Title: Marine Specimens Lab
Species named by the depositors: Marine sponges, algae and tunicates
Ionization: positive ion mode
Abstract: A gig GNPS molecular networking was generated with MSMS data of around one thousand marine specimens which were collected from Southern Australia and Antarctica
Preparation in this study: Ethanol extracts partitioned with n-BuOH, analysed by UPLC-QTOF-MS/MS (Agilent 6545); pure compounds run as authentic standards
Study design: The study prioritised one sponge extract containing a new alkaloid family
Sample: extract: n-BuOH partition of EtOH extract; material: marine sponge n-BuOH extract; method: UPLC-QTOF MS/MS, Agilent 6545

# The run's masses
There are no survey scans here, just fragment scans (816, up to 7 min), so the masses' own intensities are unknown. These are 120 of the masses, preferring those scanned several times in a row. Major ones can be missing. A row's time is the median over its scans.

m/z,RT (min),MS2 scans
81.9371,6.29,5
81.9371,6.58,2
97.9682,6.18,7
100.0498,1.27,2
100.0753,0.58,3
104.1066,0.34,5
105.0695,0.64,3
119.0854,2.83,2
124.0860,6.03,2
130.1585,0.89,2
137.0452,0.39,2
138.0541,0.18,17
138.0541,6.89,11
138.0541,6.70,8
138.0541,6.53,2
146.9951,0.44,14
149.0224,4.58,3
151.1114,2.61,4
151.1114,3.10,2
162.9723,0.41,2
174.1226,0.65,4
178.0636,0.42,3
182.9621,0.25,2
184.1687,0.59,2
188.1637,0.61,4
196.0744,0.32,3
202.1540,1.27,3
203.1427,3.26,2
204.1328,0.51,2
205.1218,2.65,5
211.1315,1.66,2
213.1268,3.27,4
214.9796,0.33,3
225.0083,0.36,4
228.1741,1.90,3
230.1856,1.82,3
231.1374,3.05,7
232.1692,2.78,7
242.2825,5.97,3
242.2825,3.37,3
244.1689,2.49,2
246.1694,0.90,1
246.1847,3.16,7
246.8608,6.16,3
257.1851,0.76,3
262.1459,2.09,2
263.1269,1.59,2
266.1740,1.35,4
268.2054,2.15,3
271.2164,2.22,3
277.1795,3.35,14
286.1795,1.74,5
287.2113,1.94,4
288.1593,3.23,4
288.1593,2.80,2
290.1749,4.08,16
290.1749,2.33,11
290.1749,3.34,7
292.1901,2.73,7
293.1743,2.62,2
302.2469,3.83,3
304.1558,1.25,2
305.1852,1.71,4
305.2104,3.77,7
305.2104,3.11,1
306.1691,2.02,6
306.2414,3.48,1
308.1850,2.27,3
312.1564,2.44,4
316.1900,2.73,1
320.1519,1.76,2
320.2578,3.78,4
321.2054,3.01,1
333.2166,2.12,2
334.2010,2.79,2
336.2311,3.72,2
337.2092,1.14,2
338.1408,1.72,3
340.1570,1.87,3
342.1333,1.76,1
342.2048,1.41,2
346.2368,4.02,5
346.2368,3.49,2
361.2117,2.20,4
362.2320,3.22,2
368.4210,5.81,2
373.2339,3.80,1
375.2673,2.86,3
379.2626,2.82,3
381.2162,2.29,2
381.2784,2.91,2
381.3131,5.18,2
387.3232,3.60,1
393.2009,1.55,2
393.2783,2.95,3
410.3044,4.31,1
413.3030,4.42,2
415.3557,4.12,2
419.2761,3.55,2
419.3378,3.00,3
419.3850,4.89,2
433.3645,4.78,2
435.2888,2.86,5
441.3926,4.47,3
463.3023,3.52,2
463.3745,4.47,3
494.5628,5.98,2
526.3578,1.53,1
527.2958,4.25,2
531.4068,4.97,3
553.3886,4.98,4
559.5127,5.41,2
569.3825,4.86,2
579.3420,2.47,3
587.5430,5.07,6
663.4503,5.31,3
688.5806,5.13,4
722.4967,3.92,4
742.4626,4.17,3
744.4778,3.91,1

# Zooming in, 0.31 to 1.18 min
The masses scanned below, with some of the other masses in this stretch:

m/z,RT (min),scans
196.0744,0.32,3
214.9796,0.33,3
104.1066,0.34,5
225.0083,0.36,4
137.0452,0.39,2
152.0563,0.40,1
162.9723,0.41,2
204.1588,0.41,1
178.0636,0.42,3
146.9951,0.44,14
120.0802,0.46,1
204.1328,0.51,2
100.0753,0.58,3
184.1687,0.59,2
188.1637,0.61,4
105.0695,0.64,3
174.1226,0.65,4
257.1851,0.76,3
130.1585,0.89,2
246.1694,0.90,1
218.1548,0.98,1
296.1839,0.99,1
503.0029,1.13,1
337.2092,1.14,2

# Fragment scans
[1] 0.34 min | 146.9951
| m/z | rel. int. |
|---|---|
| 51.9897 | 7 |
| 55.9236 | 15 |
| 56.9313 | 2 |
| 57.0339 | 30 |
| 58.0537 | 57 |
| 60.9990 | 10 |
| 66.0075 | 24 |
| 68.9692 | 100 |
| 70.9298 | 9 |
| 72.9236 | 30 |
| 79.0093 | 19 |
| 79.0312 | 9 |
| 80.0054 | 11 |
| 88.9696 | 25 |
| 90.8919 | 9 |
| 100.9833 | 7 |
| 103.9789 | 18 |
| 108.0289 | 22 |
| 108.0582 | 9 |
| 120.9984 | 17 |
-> Reads as inorganic or metal-containing ion. This scan alone may not settle the call. (p = 0.78)

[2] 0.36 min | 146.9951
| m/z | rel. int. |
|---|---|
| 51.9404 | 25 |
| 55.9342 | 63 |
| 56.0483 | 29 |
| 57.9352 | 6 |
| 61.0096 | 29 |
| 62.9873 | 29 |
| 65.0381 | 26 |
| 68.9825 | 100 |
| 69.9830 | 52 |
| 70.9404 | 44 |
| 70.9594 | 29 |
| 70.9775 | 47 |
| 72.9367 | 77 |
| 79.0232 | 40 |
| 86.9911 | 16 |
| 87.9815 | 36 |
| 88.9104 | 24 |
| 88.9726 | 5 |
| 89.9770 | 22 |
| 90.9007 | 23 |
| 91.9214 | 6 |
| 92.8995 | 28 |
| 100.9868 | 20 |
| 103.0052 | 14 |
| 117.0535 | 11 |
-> Reads as inorganic or metal-containing ion. This scan alone may not settle the call. (p = 0.78)

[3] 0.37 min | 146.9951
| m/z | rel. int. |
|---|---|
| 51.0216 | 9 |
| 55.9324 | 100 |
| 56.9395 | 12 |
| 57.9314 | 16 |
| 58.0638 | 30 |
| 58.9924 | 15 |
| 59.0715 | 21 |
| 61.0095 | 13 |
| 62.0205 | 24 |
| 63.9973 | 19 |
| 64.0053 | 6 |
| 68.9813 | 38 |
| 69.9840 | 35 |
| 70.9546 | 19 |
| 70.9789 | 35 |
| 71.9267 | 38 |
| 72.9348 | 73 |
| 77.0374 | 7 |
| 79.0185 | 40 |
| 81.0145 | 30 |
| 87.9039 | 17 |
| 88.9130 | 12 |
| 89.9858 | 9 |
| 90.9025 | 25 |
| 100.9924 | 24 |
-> Reads as inorganic or metal-containing ion. (p = 0.80)

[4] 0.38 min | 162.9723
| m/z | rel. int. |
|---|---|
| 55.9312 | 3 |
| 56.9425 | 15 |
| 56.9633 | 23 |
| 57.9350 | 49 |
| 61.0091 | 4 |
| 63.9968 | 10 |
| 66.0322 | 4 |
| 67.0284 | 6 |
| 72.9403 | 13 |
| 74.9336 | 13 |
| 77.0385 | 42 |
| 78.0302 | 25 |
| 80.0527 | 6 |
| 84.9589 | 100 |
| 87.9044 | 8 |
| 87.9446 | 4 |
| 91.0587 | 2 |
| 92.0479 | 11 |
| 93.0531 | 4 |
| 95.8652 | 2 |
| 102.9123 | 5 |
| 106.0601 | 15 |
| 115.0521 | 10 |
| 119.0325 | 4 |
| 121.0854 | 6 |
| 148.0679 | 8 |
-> Reads as inorganic or metal-containing ion. This scan alone may not settle the call. (p = 0.78)

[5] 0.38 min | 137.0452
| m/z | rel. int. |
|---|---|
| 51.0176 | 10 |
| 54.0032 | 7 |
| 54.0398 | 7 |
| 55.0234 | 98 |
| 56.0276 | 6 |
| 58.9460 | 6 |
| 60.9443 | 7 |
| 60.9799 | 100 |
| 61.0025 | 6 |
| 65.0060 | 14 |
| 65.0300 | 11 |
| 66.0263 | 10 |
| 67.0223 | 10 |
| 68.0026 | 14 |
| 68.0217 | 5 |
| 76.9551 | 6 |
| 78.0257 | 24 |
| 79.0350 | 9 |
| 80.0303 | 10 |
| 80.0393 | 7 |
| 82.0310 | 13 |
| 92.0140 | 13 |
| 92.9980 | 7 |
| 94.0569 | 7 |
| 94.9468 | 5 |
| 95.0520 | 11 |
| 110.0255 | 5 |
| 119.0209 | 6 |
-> Ion formula C5H5N4O+; adduct and structure open. This scan alone may not settle the call. Much of the strong signal is not assigned to this ion.

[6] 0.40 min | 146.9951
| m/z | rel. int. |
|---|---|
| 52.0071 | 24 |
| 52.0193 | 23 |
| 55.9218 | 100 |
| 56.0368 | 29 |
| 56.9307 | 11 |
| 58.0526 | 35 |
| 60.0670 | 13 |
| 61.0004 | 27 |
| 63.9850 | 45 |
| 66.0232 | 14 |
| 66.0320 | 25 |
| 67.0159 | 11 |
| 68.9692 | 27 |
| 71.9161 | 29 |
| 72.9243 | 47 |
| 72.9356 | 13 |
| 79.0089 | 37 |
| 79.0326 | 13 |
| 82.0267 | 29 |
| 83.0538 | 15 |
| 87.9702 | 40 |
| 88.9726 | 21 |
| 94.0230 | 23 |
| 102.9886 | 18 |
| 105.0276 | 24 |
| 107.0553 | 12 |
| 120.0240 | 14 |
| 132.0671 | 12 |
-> Reads as inorganic or metal-containing ion. This scan alone may not settle the call. (p = 0.78)

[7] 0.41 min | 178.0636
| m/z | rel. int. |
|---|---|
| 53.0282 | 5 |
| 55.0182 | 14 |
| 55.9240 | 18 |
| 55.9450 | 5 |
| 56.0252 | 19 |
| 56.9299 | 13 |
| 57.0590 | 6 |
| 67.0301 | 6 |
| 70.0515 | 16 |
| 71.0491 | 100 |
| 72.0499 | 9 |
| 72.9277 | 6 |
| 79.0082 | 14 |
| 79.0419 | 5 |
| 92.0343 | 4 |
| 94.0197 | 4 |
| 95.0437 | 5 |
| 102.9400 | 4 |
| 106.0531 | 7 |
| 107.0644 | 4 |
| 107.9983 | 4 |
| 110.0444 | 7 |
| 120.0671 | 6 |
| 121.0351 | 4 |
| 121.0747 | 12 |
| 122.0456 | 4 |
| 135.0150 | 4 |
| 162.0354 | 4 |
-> By mass alone: 67.0301 C3H3N2+, 55.0182 C3H3O+. Tentative formulas, best first: C5H12N3O2S+ 0.10. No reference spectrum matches.

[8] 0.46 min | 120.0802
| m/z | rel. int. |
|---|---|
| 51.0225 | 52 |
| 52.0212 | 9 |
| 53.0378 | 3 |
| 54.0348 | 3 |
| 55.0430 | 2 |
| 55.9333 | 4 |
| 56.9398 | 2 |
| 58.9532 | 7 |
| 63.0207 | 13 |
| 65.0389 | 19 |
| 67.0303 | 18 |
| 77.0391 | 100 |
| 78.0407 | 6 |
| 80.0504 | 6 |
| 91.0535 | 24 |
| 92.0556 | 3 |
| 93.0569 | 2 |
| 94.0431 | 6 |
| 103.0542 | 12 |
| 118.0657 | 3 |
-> Ion formula C8H10N+; adduct and structure open. (p = 1.00). Likely class: Benzene and substituted derivatives.
Annotated peaks: 103.0542 C8H7+ (NH3 lost) | 91.0535 C7H7+ (CH3N lost) | 80.0504 C5H6N+ (C3H4 lost) | 77.0391 C6H5+ (C2H5N lost) | 65.0389 C5H5+ (C3H5N lost) | 51.0225 C4H3+ (C4H7N lost)

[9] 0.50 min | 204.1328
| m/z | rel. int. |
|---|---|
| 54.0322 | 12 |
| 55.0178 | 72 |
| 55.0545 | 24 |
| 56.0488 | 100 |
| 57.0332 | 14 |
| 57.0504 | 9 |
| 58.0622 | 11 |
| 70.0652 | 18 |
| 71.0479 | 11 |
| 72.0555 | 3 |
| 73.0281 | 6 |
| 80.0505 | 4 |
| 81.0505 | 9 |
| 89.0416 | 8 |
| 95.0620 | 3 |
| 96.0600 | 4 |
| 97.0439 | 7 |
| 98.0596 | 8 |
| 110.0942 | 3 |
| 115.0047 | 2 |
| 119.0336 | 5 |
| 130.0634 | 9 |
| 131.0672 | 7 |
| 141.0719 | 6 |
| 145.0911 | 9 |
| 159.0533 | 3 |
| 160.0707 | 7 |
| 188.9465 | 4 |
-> By mass alone: 73.0281 C3H5O2+, 70.0652 C4H8N+, 57.0332 C3H5O+, 56.0488 C3H6N+, 55.0545 C4H7+, 55.0178 C3H3O+. Tentative formulas, best first: C8H18N3O3+ 0.38. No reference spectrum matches.

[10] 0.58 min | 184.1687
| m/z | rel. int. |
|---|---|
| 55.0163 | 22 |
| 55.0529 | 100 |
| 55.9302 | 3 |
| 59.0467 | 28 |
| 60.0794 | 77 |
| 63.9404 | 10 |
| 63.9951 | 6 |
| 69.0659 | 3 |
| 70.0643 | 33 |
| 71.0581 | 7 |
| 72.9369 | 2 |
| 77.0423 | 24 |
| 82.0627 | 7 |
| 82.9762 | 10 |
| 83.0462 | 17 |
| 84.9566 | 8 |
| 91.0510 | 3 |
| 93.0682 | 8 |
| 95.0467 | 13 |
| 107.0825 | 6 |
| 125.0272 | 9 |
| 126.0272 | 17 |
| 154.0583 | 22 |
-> Ion C11H22NO+, likely [M+H]+ of C11H21NO; structure open. (p = 0.85).
Annotated peaks: 70.0643 C4H8N+ (C7H14O lost) | 60.0794 C3H10N+ (C8H12O lost) | 55.0529 C4H7+ (C7H15NO lost) | 55.0163 C3H3O+ (C8H19N lost)

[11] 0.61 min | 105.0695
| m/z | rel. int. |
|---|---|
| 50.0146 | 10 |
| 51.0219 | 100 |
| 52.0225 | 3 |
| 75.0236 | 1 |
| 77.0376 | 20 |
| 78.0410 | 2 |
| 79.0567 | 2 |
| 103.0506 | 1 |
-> Ion formula C8H9+; adduct and structure open. (p = 1.00).
Annotated peaks: 77.0376 C6H5+ (C2H4 lost) | 51.0219 C4H3+ (C4H6 lost)

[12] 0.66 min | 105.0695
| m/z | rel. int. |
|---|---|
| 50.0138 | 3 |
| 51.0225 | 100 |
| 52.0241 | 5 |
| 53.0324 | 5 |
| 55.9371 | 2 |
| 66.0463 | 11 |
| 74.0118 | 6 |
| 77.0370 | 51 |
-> Ion formula C8H9+; adduct and structure open. (p = 1.00).
Annotated peaks: 77.0370 C6H5+ (C2H4 lost) | 51.0225 C4H3+ (C4H6 lost)

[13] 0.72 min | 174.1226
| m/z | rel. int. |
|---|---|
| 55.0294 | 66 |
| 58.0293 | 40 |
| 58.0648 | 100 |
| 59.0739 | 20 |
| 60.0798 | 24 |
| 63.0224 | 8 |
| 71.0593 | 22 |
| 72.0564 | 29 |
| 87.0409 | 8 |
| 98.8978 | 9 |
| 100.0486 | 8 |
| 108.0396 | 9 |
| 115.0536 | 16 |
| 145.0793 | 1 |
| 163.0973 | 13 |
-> Ion formula C7H16N3O2+; adduct and structure open. (p = 0.99).
Annotated peaks: 71.0593 C3H7N2+ (C4H9NO2 lost) | 63.0224 C5H3+ | 60.0798 C3H10N+ (C4H6N2O2 lost) | 58.0648 C3H8N+ (C4H8N2O2 lost) | 58.0293 C2H4NO+ (C5H12N2O lost) | 55.0294 C2H3N2+ (C5H13NO2 lost)

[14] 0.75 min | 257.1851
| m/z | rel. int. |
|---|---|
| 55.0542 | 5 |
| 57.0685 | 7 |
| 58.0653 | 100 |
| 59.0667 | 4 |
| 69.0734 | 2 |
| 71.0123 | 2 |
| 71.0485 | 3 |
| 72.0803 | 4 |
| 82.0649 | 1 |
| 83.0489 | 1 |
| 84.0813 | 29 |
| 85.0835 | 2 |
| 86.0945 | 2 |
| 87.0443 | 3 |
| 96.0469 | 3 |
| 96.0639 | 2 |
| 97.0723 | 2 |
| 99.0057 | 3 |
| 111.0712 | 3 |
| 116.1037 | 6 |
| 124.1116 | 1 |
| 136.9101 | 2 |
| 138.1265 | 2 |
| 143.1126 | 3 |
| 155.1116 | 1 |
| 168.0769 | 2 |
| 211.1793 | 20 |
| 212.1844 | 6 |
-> Ion C13H25N2O3+, likely [M+H]+ of C13H24N2O3; structure open. (p = 0.85).
Annotated peaks: 211.1793 C12H23N2O+ (CH2O2 lost) | 84.0813 C5H10N+ (C8H15NO3 lost) | 58.0653 C3H8N+ (C10H17NO3 lost) | 57.0685 C4H9+ | 55.0542 C4H7+

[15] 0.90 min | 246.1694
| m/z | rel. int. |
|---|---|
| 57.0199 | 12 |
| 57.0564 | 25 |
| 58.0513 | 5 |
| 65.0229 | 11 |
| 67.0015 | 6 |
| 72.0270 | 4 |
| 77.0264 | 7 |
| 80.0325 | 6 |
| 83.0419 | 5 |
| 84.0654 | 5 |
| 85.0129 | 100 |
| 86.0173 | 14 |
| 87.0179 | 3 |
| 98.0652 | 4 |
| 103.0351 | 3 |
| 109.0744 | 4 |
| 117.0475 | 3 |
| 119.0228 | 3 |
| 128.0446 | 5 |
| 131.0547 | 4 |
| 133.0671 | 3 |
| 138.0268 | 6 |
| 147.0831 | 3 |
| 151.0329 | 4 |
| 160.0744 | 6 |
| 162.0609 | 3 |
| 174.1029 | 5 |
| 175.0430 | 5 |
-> Ion formula C12H24NO4+; adduct and structure open. This scan alone may not settle the call. Much of the strong signal is not assigned to this ion.

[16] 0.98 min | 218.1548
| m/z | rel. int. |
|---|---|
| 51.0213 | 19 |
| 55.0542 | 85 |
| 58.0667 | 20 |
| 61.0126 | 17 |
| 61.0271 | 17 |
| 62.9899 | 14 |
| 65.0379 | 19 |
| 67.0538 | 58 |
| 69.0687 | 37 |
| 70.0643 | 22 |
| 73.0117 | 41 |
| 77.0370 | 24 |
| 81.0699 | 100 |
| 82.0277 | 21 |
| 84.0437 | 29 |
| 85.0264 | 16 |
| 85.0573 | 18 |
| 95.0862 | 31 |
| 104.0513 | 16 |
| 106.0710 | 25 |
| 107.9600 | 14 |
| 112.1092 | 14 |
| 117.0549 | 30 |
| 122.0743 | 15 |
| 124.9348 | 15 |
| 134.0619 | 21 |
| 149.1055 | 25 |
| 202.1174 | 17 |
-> By mass alone: 95.0862 C7H11+, 81.0699 C6H9+, 70.0643 C4H8N+, 69.0687 C5H9+, 55.0542 C4H7+. Tentative formulas, best first: C14H20NO+ 0.39; C11H24NOS+ 0.10. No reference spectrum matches.

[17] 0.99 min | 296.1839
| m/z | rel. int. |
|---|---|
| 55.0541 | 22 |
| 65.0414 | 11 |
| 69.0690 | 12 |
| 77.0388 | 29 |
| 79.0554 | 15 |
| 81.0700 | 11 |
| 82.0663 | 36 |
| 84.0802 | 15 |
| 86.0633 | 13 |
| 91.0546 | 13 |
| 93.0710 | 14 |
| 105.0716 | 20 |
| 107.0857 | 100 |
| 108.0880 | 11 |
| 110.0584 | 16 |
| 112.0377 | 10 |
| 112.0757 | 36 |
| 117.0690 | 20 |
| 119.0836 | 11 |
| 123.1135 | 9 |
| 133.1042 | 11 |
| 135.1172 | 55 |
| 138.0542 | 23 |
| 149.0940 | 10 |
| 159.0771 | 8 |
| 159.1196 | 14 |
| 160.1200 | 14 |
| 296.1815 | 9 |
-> Ion formula probably C16H26NO4+. (p = 0.63).
Annotated peaks: 138.0542 C7H8NO2+ (C9H18O2 lost) | 135.1172 C10H15+ (C6H11NO4 lost) | 117.0690 C9H9+ (C7H17NO4 lost) | 112.0757 C6H10NO+ (C10H16O3 lost) | 112.0377 C5H6NO2+ (C11H20O2 lost) | 107.0857 C8H11+ (C8H15NO4 lost) | 93.0710 C7H9+ | 91.0546 C7H7+ | 84.0802 C5H10N+ | 82.0663 C5H8N+ | 81.0700 C6H9+ | 79.0554 C6H7+ | 77.0388 C6H5+ | 69.0690 C5H9+ | 55.0541 C4H7+

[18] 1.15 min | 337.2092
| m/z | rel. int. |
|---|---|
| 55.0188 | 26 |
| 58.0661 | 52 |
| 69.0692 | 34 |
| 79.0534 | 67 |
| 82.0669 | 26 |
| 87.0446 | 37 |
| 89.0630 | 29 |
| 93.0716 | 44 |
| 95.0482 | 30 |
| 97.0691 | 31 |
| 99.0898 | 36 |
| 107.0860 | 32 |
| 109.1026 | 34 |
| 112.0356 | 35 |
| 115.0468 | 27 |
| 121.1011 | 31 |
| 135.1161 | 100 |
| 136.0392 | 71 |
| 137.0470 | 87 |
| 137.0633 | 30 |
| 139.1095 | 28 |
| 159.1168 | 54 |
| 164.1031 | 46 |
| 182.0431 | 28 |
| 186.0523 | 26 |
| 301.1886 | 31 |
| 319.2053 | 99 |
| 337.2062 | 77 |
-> Precursor loses 2 H2O to 301.1886. By mass alone: 159.1168 C12H15+, 121.1011 C9H13+, 107.0860 C8H11+, 87.0446 C4H7O2+, 69.0692 C5H9+, 58.0661 C3H8N+, 55.0188 C3H3O+. No formula scored well. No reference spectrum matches.

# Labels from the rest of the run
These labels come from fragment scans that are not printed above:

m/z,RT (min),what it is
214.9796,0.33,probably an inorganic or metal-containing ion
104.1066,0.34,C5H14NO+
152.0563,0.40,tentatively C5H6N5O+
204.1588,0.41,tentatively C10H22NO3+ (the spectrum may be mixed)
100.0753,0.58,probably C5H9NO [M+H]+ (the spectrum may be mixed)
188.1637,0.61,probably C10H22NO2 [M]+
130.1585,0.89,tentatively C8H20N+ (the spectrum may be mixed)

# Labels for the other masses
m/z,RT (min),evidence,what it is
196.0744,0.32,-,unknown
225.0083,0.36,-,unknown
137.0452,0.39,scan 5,probably C5H5N4O+ (the spectrum may be mixed)
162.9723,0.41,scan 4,probably an inorganic or metal-containing ion
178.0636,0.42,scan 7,unknown
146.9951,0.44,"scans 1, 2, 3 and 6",probably an inorganic or metal-containing ion
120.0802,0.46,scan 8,C8H10N+
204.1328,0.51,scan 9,unknown
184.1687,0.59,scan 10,probably C11H21NO [M+H]+
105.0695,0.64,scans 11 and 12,C8H9+
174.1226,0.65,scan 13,C7H16N3O2+
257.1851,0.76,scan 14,probably C13H24N2O3 [M+H]+
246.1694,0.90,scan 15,probably C12H24NO4+ (the spectrum may be mixed)
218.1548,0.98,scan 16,unknown
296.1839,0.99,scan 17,tentatively C16H26NO4+
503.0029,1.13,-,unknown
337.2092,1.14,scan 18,unknown